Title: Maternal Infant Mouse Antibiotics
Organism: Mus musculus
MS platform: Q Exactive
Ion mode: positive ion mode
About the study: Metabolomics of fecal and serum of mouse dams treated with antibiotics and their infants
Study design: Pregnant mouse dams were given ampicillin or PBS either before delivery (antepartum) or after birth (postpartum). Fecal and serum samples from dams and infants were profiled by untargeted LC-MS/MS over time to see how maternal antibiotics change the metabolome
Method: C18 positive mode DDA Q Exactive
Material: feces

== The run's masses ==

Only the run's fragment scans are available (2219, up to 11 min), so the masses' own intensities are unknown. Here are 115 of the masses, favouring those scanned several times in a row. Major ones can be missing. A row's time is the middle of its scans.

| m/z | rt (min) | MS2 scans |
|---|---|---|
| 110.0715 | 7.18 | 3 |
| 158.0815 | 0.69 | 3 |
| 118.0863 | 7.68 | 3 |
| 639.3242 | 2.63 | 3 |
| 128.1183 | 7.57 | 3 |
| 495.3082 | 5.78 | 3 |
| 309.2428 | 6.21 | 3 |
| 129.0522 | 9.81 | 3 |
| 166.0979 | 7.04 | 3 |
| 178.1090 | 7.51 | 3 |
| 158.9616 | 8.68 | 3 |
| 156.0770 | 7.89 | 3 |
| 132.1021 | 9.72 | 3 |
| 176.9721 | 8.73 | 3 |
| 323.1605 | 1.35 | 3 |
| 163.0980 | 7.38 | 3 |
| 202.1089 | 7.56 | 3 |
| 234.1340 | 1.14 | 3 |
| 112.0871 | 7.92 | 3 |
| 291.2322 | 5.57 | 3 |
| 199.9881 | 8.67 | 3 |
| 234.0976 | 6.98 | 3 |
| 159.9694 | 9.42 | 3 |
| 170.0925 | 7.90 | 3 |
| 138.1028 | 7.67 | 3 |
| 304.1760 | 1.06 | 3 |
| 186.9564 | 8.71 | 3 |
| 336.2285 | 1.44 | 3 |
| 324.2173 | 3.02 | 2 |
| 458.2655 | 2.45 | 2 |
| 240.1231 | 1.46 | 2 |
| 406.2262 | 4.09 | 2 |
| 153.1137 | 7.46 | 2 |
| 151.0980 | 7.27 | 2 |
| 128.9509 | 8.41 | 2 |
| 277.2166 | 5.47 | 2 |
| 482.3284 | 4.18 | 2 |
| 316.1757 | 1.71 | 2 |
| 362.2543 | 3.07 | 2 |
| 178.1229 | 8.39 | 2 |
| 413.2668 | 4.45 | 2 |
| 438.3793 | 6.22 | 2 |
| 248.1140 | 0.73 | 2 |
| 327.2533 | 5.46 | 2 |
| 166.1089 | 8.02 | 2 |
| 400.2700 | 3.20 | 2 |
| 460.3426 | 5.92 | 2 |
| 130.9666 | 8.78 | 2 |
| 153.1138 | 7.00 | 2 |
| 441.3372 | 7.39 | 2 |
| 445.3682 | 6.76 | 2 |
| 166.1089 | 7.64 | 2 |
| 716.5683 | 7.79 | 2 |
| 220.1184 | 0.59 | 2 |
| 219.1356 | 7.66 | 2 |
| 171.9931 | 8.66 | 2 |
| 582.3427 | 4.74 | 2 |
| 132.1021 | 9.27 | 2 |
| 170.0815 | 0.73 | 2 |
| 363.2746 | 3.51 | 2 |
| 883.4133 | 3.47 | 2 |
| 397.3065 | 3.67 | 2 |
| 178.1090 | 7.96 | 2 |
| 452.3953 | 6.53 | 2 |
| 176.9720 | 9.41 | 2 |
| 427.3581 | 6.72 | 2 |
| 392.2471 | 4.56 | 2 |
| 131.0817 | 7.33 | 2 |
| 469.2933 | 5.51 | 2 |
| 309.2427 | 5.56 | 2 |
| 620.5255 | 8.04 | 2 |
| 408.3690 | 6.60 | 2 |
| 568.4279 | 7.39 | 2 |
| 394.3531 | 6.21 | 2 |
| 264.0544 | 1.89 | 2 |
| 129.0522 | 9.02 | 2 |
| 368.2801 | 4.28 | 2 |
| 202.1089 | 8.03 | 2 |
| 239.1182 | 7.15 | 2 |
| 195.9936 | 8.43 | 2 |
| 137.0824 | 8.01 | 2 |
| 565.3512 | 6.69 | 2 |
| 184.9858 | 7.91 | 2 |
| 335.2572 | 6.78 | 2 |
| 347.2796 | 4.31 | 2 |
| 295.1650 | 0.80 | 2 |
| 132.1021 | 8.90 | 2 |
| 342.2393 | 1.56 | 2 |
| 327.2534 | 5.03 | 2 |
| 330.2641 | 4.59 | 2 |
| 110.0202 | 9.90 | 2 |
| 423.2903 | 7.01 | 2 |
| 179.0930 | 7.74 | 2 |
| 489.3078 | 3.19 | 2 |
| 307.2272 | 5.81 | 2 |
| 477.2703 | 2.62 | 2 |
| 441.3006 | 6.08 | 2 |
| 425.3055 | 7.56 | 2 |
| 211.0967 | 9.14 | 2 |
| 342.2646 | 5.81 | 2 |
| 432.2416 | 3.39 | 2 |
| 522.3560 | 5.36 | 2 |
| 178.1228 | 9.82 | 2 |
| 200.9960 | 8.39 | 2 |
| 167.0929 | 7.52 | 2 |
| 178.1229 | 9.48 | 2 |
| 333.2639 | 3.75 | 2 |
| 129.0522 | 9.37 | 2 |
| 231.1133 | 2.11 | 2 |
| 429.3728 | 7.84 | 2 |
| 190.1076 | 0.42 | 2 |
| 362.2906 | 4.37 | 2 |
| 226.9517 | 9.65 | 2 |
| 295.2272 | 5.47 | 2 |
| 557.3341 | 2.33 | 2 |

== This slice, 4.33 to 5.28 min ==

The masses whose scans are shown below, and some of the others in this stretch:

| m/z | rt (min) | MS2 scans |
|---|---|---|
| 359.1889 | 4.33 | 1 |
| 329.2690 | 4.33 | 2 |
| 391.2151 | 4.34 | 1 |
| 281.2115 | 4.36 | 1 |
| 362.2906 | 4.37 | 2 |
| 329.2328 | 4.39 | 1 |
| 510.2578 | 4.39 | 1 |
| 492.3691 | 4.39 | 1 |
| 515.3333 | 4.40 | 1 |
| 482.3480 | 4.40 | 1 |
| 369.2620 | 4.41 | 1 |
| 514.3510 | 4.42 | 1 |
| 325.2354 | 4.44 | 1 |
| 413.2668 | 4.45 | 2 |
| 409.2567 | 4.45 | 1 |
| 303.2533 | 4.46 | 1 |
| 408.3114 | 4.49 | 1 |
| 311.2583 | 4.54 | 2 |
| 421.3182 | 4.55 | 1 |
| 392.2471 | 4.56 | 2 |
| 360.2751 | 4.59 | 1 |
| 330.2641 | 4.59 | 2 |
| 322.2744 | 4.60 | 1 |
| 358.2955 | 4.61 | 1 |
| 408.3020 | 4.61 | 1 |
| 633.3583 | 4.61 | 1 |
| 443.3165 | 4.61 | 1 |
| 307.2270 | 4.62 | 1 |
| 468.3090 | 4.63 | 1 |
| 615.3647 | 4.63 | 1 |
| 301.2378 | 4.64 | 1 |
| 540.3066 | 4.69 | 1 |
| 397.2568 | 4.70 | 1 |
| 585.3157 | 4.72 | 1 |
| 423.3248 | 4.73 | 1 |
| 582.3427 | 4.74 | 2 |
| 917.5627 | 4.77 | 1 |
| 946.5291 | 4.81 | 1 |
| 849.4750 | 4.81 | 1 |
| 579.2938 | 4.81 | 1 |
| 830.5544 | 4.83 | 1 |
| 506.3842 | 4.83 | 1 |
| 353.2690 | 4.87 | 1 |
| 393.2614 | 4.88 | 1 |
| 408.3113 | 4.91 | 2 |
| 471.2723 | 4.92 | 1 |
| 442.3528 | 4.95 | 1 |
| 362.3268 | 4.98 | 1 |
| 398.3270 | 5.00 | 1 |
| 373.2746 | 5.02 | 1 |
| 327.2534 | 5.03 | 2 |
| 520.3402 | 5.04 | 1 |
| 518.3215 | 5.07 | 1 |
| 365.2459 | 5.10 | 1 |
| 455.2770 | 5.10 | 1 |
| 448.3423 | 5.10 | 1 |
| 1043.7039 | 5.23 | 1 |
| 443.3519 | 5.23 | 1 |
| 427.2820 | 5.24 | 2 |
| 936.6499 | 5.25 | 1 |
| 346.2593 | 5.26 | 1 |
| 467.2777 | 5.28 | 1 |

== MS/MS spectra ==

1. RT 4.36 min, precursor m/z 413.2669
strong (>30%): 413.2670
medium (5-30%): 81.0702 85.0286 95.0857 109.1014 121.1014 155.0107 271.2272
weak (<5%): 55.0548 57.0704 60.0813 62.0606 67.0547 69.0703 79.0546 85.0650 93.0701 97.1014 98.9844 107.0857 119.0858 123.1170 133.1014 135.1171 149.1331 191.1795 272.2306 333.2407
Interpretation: Best ion formula, uncertain: C24H38NaO4+. This scan alone may not settle the call.
Assigned peaks: 55.0548 = C4H7+; 57.0704 = C4H9+; 67.0547 = C5H7+; 69.0703 = C5H9+; 79.0546 = C6H7+; 81.0702 = C6H9+; 85.0286 = C4H5O2+; 85.0650 = C5H9O+; 93.0701 = C7H9+; 95.0857 = C7H11+; 97.1014 = C7H13+; 107.0857 = C8H11+; 109.1014 = C8H13+; 119.0858 = C9H11+; 123.1170 = C9H15+; 133.1014 = C10H13+; 135.1171 = C10H15+; 149.1331 = C11H17+; 191.1795 = C14H23+; 271.2272 = C16H31O3+ loss of C8H7NaO; 333.2407 = C19H34NaO3+ loss of C5H4O; 413.2670 = precursor
Possible structures for C24H38O4 [M+Na]+ (probability): 3a,7k-chenodeoxy-cholic-acid, CC(CCC(=O)O)C1CCC2C3C(=O)CC4CC(O)CCC4(C)C3CCC12C (8%); 12alpha-hydroxy-3-oxo-5beta-cholan-24-oate, CC(CCC(=O)O)C1CCC2C3CCC4CC(=O)CCC4(C)C3CC(O)C12C (4%); something else (88%)

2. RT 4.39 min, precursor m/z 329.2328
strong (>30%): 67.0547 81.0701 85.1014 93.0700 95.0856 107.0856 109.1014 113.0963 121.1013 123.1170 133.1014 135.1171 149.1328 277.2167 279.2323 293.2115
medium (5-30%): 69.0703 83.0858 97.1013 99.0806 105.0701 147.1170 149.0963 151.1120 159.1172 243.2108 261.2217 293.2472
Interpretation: Ion formula C18H33O5+; adduct and structure open.
Assigned peaks: 67.0547 = C5H7+; 69.0703 = C5H9+; 81.0701 = C6H9+; 83.0858 = C6H11+; 85.1014 = C6H13+; 93.0700 = C7H9+; 95.0856 = C7H11+; 97.1013 = C7H13+; 99.0806 = C6H11O+; 105.0701 = C8H9+; 107.0856 = C8H11+; 109.1014 = C8H13+; 113.0963 = C7H13O+; 123.1170 = C9H15+; 133.1014 = C10H13+; 135.1171 = C10H15+ loss of C8H18O5; 147.1170 = C11H15+; 149.0963 = C10H13O+; 149.1328 = C11H17+ loss of C7H16O5; 151.1120 = C10H15O+ loss of C8H18O4; 159.1172 = C12H15+; 293.2115 = C18H29O3+ loss of 2 H2O

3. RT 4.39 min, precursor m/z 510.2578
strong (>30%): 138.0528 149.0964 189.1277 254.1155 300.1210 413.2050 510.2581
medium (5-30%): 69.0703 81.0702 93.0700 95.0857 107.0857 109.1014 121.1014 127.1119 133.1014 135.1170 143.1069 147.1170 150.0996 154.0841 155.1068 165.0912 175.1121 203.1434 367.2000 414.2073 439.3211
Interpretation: Likely formula C26H37N3O6 ([M+Na]+, ion C26H37N3NaO6+). This scan alone may not settle the call.
Assigned peaks: 69.0703 = C5H9+; 81.0702 = C6H9+; 93.0700 = C7H9+; 95.0857 = C7H11+; 107.0857 = C8H11+; 109.1014 = C8H13+; 127.1119 = C8H15O+; 133.1014 = C10H13+; 135.1170 = C10H15+; 138.0528 = C5H9NNaO2+; 143.1069 = C8H15O2+; 147.1170 = C11H15+; 149.0964 = C10H13O+; 154.0841 = C6H13NNaO2+; 155.1068 = C9H15O2+; 165.0912 = C10H13O2+; 175.1121 = C12H15O+; 189.1277 = C13H17O+; 203.1434 = C14H19O+; 254.1155 = C14H17NNaO2+; 300.1210 = C15H19NNaO4+; 367.2000 = C20H28N2NaO3+ loss of C6H9NO3; 413.2050 = C21H30N2NaO5+ loss of C5H7NO; 510.2581 = precursor

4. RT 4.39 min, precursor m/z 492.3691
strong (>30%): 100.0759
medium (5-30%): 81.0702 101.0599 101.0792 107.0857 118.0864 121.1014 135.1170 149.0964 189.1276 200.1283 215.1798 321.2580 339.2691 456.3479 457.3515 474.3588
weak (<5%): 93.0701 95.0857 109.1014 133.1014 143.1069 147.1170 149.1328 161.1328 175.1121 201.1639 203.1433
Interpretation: [M+H]+ of C29H49NO5; probably Val-DCA, CC(C)C(NC(=O)CCC(C)C1CCC2C3CCC4CC(O)CCC4(C)C3CC(O)C12C)C(=O)O or a near isomer. Class: Steroids and steroid derivatives.
Assigned peaks: 81.0702 = C6H9+; 93.0701 = C7H9+; 95.0857 = C7H11+; 100.0759 = C5H10NO+; 101.0599 = C5H9O2+; 107.0857 = C8H11+; 118.0864 = C5H12NO2+; 135.1170 = C10H15+; 147.1170 = C11H15+; 149.0964 = C10H13O+; 189.1276 = C13H17O+; 200.1283 = C10H18NO3+; 215.1798 = C16H23+; 456.3479 = C29H46NO3+ loss of 2 H2O; 474.3588 = C29H48NO4+ loss of H2O

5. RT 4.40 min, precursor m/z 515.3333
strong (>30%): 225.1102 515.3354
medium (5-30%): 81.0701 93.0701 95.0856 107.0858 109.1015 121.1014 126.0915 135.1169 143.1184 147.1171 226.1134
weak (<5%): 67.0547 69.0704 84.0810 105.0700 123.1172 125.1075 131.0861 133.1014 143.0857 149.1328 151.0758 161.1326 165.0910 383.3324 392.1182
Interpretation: Small ions: 147.1171 C11H15+, 143.1184 C7H15N2O+, 135.1169 C10H15+, 126.0915 C7H12NO+, 109.1015 C8H13+, 107.0858 C8H11+, 95.0856 C7H11+, 93.0701 C7H9+, 81.0701 C6H9+.

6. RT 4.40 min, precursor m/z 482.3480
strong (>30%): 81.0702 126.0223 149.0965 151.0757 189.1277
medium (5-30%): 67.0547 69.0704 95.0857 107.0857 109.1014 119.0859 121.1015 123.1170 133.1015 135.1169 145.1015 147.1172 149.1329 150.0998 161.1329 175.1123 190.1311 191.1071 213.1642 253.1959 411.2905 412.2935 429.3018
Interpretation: Likely formula C27H44O6 ([M+NH4]+, ion C27H48NO6+).
Assigned peaks: 67.0547 = C5H7+; 69.0704 = C5H9+; 81.0702 = C6H9+; 95.0857 = C7H11+; 107.0857 = C8H11+; 109.1014 = C8H13+; 119.0859 = C9H11+; 123.1170 = C9H15+; 133.1015 = C10H13+; 135.1169 = C10H15+; 145.1015 = C11H13+; 147.1172 = C11H15+; 149.0965 = C10H13O+; 149.1329 = C11H17+; 151.0757 = C9H11O2+; 161.1329 = C12H17+; 175.1123 = C12H15O+; 189.1277 = C13H17O+; 191.1071 = C12H15O2+; 213.1642 = C16H21+; 253.1959 = C19H25+; 411.2905 = C27H39O3+; 429.3018 = C27H41O4+ loss of 2 H2O + NH3

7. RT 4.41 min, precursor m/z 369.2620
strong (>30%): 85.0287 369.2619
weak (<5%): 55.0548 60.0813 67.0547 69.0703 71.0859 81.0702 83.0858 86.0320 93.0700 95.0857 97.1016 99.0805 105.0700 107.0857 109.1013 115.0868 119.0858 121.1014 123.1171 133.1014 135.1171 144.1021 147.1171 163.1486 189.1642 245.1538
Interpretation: Best ion formula, uncertain: C19H38NaO5+.
Assigned peaks: 67.0547 = C5H7+; 69.0703 = C5H9+; 81.0702 = C6H9+; 85.0287 = C4H5O2+; 95.0857 = C7H11+; 107.0857 = C8H11+; 109.1013 = C8H13+; 119.0858 = C9H11+; 133.1014 = C10H13+; 189.1642 = C14H21+; 369.2619 = precursor

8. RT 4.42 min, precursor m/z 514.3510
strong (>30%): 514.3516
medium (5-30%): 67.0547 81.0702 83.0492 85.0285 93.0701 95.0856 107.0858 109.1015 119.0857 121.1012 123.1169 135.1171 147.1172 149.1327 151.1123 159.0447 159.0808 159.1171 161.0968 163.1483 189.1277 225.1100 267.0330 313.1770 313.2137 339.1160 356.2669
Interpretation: Appears at about the same time as scan 4, and the two masses fit one molecule, C29H49NO5, as [M+H]+ there and [M+Na]+ here. The ion is then C29H49NNaO5+.
Assigned peaks: 67.0547 = C5H7+; 81.0702 = C6H9+; 83.0492 = C5H7O+; 85.0285 = C4H5O2+; 93.0701 = C7H9+; 95.0856 = C7H11+; 107.0858 = C8H11+; 109.1015 = C8H13+; 119.0857 = C9H11+; 123.1169 = C9H15+; 135.1171 = C10H15+; 147.1172 = C11H15+; 149.1327 = C11H17+; 151.1123 = C10H15O+; 159.0447 = C10H7O2+; 159.0808 = C11H11O+; 159.1171 = C12H15+; 161.0968 = C11H13O+; 163.1483 = C12H19+; 189.1277 = C13H17O+; 225.1100 = C10H18NaO4+; 313.1770 = C18H26NaO3+; 313.2137 = C19H30NaO2+; 514.3516 = precursor

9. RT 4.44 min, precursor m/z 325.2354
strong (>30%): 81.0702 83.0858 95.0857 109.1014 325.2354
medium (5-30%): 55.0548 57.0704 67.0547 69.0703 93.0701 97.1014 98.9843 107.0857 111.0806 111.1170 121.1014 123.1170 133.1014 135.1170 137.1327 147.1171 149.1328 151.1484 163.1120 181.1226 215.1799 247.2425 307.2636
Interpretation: Best ion formula, uncertain: C17H34NaO4+.
Assigned peaks: 55.0548 = C4H7+; 57.0704 = C4H9+; 67.0547 = C5H7+; 69.0703 = C5H9+; 81.0702 = C6H9+; 83.0858 = C6H11+; 93.0701 = C7H9+; 95.0857 = C7H11+; 97.1014 = C7H13+; 107.0857 = C8H11+; 109.1014 = C8H13+; 111.0806 = C7H11O+; 111.1170 = C8H15+; 123.1170 = C9H15+; 133.1014 = C10H13+; 135.1170 = C10H15+; 137.1327 = C10H17+; 147.1171 = C11H15+; 149.1328 = C11H17+; 151.1484 = C11H19+; 163.1120 = C11H15O+; 215.1799 = C16H23+; 325.2354 = precursor

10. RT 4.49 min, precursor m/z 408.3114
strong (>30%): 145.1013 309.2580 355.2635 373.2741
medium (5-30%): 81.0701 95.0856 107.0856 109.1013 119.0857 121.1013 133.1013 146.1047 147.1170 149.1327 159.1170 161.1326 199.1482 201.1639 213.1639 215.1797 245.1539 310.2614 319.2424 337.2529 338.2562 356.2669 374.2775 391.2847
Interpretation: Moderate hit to 12-Ketolithocholic acid, CC(CCC(=O)O)C1CCC2C3CCC4CC(O)CCC4(C)C3CC(=O)C12C; C24H38O4 as [M+NH4]+. The formula is firmer than the structure. Belongs to Lipids and lipid-like molecules / Steroids and steroid derivatives.
Assigned peaks: 81.0701 = C6H9+; 95.0856 = C7H11+; 107.0856 = C8H11+; 109.1013 = C8H13+; 119.0857 = C9H11+; 133.1013 = C10H13+; 145.1013 = C11H13+; 147.1170 = C11H15+; 149.1327 = C11H17+; 159.1170 = C12H15+; 161.1326 = C12H17+; 199.1482 = C15H19+; 201.1639 = C15H21+; 213.1639 = C16H21+; 215.1797 = C16H23+ loss of C8H19NO4; 309.2580 = C23H33+; 337.2529 = C24H33O+; 355.2635 = C24H35O2+ loss of 2 H2O + NH3; 373.2741 = C24H37O3+ loss of H2O + NH3; 391.2847 = C24H39O4+ loss of NH3

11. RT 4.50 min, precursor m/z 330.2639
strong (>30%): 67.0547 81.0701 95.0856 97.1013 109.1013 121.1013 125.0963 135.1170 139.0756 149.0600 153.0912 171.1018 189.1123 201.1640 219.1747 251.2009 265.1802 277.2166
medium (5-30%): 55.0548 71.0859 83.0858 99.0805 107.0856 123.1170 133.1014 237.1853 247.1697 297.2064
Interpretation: Likely formula C18H32O4 ([M+NH4]+, ion C18H36NO4+). This scan alone may not settle the call.
Assigned peaks: 55.0548 = C4H7+; 67.0547 = C5H7+; 71.0859 = C5H11+; 81.0701 = C6H9+; 83.0858 = C6H11+; 95.0856 = C7H11+; 97.1013 = C7H13+; 99.0805 = C6H11O+; 107.0856 = C8H11+; 109.1013 = C8H13+; 123.1170 = C9H15+; 125.0963 = C8H13O+; 133.1014 = C10H13+; 135.1170 = C10H15+; 139.0756 = C8H11O2+; 149.0600 = C9H9O2+; 153.0912 = C9H13O2+; 171.1018 = C9H15O3+ loss of C9H21NO; 189.1123 = C9H17O4+ loss of C9H19N; 201.1640 = C15H21+; 219.1747 = C15H23O+; 237.1853 = C15H25O2+; 251.2009 = C16H27O2+; 277.2166 = C18H29O2+ loss of 2 H2O + NH3

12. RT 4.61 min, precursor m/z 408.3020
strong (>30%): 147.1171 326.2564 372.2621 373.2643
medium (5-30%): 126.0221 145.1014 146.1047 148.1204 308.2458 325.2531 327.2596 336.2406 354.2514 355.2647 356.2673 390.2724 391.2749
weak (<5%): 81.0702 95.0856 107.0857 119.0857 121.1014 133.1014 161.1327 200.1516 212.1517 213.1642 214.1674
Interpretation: Small ions: 147.1171 C11H15+, 145.1014 C11H13+.

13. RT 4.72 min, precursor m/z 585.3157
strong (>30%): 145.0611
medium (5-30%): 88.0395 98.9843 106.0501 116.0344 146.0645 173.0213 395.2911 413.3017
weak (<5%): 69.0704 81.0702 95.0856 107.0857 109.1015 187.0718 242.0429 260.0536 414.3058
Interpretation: Likely formula C25H49N2O11P ([M+H]+, ion C25H50N2O11P+).
Assigned peaks: 88.0395 = C3H6NO2+; 98.9843 = H4O4P+; 106.0501 = C3H8NO3+; 116.0344 = C4H6NO3+; 145.0611 = C5H9N2O3+; 173.0213 = C3H10O6P+; 395.2911 = C22H39N2O4+; 413.3017 = C22H41N2O5+ loss of C3H9O6P
Possible structures for C25H49N2O11P [M+H]+ (probability): CC(C)CCCCCCCCCCCC(O)CC(=O)NCC(=O)NC(COP(=O)(O)OCC(O)CO)C(=O)O (in silico) (15%); something else (85%)

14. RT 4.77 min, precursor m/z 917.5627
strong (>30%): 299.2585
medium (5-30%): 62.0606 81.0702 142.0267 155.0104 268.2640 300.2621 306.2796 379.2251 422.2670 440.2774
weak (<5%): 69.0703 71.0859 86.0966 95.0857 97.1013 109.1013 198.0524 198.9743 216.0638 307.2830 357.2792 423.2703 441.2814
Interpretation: Small ions: 81.0702 C6H9+, 62.0606 C2H8NO+.

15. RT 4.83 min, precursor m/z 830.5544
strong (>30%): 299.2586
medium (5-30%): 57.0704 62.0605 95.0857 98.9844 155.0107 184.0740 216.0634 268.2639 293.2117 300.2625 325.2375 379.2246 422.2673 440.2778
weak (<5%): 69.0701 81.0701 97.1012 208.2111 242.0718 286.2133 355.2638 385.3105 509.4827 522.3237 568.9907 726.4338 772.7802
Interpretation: Small ions: 95.0857 C7H11+, 62.0605 C2H8NO+, 57.0704 C4H9+.

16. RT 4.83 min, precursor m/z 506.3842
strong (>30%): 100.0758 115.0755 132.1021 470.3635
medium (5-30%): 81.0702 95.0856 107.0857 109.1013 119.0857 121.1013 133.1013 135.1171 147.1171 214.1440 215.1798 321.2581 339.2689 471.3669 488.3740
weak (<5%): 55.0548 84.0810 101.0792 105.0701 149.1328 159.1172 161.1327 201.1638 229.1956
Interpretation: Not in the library, but it fragments like a known compound (CC(CCC(=O)NCCCCC(=O)O)C1CCC2C3C(O)CC4CC(O)CCC4(C)C3CCC12C) offset by +14.0157 = +CH2. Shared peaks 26, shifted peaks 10. That gives C30H51NO5 ([M+H]+). Reads as one more CH2 (methylated form or homolog). Treat the relationship as a lead only.
Assigned peaks: 55.0548 = C4H7+; 81.0702 = C6H9+; 95.0856 = C7H11+; 100.0758 = C5H10NO+; 105.0701 = C8H9+; 107.0857 = C8H11+; 109.1013 = C8H13+; 115.0755 = C6H11O2+; 119.0857 = C9H11+; 132.1021 = C6H14NO2+; 133.1013 = C10H13+; 135.1171 = C10H15+; 147.1171 = C11H15+; 149.1328 = C11H17+; 159.1172 = C12H15+; 161.1327 = C12H17+; 201.1638 = C15H21+; 214.1440 = C11H20NO3+; 215.1798 = C16H23+; 229.1956 = C17H25+

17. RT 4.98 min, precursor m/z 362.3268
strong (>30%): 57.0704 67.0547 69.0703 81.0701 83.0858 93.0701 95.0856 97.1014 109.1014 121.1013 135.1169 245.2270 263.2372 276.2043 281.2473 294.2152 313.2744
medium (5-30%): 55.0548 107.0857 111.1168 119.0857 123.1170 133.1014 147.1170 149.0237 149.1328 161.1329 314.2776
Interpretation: Likely formula C20H40O4 ([M+NH4]+, ion C20H44NO4+).
Assigned peaks: 55.0548 = C4H7+; 57.0704 = C4H9+; 67.0547 = C5H7+; 69.0703 = C5H9+; 81.0701 = C6H9+; 83.0858 = C6H11+; 93.0701 = C7H9+; 95.0856 = C7H11+; 97.1014 = C7H13+; 107.0857 = C8H11+; 109.1014 = C8H13+; 111.1168 = C8H15+; 119.0857 = C9H11+; 123.1170 = C9H15+; 133.1014 = C10H13+; 135.1169 = C10H15+; 147.1170 = C11H15+; 149.1328 = C11H17+; 161.1329 = C12H17+; 245.2270 = C18H29+; 263.2372 = C18H31O+; 281.2473 = C18H33O2+; 313.2744 = C19H37O3+
Possible structures for C20H40O4 [M+NH4]+ (probability): 9,10-dimethoxyoctadecanoic acid, CCCCCCCCC(OC)C(CCCCCCCC(=O)O)OC (8%); 10,12-dimethoxyoctadecanoic acid, CCCCCCC(CC(CCCCCCCCC(=O)O)OC)OC (5%); something else (87%)

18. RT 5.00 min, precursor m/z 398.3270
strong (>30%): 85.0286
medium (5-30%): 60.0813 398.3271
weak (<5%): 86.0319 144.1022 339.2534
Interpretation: Ion formula C23H44NO4+; adduct and structure open. Class: Fatty Acyls.
Assigned peaks: 60.0813 = C3H10N+; 85.0286 = C4H5O2+; 398.3271 = precursor

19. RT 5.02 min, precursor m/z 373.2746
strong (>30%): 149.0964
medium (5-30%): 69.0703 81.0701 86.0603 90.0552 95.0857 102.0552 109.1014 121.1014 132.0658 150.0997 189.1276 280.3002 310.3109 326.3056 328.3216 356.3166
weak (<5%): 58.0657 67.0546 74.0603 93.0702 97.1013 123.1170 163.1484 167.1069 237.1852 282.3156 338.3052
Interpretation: Likely formula C24H36O3 ([M+H]+, ion C24H37O3+). This scan alone may not settle the call.
Assigned peaks: 67.0546 = C5H7+; 69.0703 = C5H9+; 81.0701 = C6H9+; 93.0702 = C7H9+; 95.0857 = C7H11+; 109.1014 = C8H13+; 123.1170 = C9H15+; 149.0964 = C10H13O+; 167.1069 = C10H15O2+; 189.1276 = C13H17O+ loss of C11H20O2; 237.1852 = C15H25O2+ loss of C9H12O

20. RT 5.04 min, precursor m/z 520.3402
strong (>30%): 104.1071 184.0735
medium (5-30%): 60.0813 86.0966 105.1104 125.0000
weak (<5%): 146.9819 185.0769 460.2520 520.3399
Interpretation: Likely formula C26H50NO7P ([M+H]+, ion C26H51NO7P+). Class: Glycerophospholipids.
Assigned peaks: 60.0813 = C3H10N+; 86.0966 = C5H12N+; 104.1071 = C5H14NO+; 125.0000 = C2H6O4P+; 184.0735 = C5H15NO4P+; 520.3399 = precursor

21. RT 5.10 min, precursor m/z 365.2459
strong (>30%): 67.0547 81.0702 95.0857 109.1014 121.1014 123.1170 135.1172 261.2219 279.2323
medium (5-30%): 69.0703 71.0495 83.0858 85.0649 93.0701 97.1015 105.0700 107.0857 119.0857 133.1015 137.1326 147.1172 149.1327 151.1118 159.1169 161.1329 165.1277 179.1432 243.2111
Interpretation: Small ions: 165.1277 C11H17O+, 161.1329 C12H17+, 159.1169 C12H15+, 151.1118 C10H15O+, 149.1327 C11H17+, 147.1172 C11H15+, 137.1326 C10H17+, 135.1172 C10H15+, 133.1015 C10H13+, 123.1170 C9H15+, 119.0857 C9H11+, 109.1014 C8H13+, 107.0857 C8H11+, 105.0700 C8H9+, 97.1015 C7H13+, 95.0857 C7H11+, 93.0701 C7H9+, 85.0649 C5H9O+, 83.0858 C6H11+, 81.0702 C6H9+, 71.0495 C4H7O+, 69.0703 C5H9+, 67.0547 C5H7+. Candidate ion formulas, none certain: C18H38O5P+ 0.24.

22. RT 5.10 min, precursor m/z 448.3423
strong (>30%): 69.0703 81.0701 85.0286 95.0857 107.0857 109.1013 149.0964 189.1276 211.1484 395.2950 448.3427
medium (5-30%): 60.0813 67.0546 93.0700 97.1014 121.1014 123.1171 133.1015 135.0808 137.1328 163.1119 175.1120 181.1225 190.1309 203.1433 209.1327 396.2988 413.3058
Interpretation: Ion formula C27H46NO4+; adduct and structure open. Class: Fatty Acyls.
Assigned peaks: 60.0813 = C3H10N+; 67.0546 = C5H7+; 69.0703 = C5H9+; 81.0701 = C6H9+; 85.0286 = C4H5O2+; 93.0700 = C7H9+; 95.0857 = C7H11+; 97.1014 = C7H13+; 107.0857 = C8H11+; 109.1013 = C8H13+; 123.1171 = C9H15+; 133.1015 = C10H13+; 135.0808 = C9H11O+; 137.1328 = C10H17+; 149.0964 = C10H13O+; 163.1119 = C11H15O+; 175.1120 = C12H15O+; 181.1225 = C11H17O2+; 189.1276 = C13H17O+; 203.1433 = C14H19O+; 209.1327 = C16H17+; 211.1484 = C16H19+; 395.2950 = C27H39O2+ loss of 2 H2O + NH3; 413.3058 = C27H41O3+ loss of H2O + NH3; 448.3427 = precursor

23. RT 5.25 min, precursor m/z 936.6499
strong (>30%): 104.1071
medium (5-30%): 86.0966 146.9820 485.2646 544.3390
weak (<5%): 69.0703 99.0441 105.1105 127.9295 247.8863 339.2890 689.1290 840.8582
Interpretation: Small ions: 104.1071 C5H14NO+, 86.0966 C5H12N+.

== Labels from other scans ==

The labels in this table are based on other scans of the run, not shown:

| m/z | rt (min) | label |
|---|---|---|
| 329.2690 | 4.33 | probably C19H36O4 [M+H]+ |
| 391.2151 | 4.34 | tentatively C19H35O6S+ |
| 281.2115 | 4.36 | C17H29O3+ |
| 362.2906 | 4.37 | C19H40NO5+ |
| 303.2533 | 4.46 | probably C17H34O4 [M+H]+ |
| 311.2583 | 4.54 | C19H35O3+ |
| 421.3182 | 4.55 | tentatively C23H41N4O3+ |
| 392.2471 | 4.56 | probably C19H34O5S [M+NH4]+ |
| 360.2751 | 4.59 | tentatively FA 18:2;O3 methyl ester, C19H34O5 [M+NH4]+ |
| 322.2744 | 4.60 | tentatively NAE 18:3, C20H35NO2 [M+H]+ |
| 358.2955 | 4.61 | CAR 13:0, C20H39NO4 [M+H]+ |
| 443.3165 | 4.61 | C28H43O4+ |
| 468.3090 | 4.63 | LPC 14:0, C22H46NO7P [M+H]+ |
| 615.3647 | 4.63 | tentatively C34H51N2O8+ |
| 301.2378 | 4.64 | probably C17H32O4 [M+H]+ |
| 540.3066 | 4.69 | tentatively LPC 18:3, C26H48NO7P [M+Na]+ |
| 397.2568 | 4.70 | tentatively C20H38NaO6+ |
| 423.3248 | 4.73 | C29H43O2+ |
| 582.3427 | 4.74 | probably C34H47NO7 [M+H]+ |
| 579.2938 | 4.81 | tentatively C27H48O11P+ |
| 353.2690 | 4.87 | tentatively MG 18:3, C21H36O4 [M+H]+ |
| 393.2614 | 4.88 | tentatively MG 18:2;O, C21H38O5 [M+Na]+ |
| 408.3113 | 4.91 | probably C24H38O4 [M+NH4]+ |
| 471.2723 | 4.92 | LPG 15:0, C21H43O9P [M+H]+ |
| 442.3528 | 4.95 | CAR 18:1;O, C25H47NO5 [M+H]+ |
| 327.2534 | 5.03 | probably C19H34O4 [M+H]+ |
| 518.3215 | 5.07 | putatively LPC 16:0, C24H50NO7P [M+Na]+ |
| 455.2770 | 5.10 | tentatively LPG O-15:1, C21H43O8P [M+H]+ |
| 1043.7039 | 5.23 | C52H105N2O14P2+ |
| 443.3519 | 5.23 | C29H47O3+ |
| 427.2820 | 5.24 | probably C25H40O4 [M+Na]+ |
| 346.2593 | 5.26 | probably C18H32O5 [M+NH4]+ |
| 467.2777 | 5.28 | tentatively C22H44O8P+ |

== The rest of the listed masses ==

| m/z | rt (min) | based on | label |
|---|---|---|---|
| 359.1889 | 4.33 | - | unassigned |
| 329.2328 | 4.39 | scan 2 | C18H33O5+ |
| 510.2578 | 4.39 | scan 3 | probably C26H37N3O6 [M+Na]+ |
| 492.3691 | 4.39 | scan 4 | likely Val-DCA or an isomer, C29H49NO5 [M+H]+ |
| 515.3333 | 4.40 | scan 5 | unassigned |
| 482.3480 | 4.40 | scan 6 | probably C27H44O6 [M+NH4]+ |
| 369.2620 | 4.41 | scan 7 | tentatively C19H38NaO5+ |
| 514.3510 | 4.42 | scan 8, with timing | probably [M+Na]+ of the molecule that gives 492.3691 (likely Val-DCA or an isomer) |
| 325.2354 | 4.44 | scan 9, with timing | probably [M+Na]+ of the molecule that gives 303.2533 (C17H34O4) |
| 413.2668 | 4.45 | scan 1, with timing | probably [M+Na]+ of the molecule that gives 408.3114 (tentatively 12-Ketolithocholic acid or an isomer) |
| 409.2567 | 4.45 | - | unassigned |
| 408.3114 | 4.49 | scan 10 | tentatively 12-Ketolithocholic acid or an isomer, C24H38O4 [M+NH4]+ |
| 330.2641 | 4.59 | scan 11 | probably C18H32O4 [M+NH4]+ |
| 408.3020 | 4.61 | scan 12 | unassigned |
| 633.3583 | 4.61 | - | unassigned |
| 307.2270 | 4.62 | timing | probably [M+H-2H2O]+ of the molecule that gives 360.2751 (tentatively FA 18:2;O3 methyl ester) |
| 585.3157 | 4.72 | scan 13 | probably C25H49N2O11P [M+H]+ |
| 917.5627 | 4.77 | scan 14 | unassigned |
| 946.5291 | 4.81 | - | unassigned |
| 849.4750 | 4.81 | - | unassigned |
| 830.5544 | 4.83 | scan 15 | unassigned |
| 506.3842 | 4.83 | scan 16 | probably C30H51NO5 [M+H]+ |
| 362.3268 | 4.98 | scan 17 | probably C20H40O4 [M+NH4]+ |
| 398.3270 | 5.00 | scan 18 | C23H44NO4+ |
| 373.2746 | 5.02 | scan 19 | probably C24H36O3 [M+H]+ |
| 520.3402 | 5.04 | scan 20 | probably C26H50NO7P [M+H]+ |
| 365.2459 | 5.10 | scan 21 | unassigned |
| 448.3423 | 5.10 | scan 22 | C27H46NO4+ |
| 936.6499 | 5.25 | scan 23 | unassigned |

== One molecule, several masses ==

- At 4.39 min, 2 masses probably come from one molecule, likely Val-DCA or an isomer (C29H49NO5): 492.3691 [M+H]+ and 514.3510 [M+Na]+.
- At 4.46 min, 2 masses probably come from one molecule, C17H34O4: 303.2533 [M+H]+ and 325.2354 [M+Na]+.
- At 4.49 min, 2 masses probably come from one molecule, tentatively 12-Ketolithocholic acid or an isomer (C24H38O4): 408.3114 [M+NH4]+ and 413.2668 [M+Na]+.
- At 4.59 min, 2 masses probably come from one molecule, tentatively FA 18:2;O3 methyl ester (C19H34O5): 360.2751 [M+NH4]+ and 307.2270 [M+H-2H2O]+.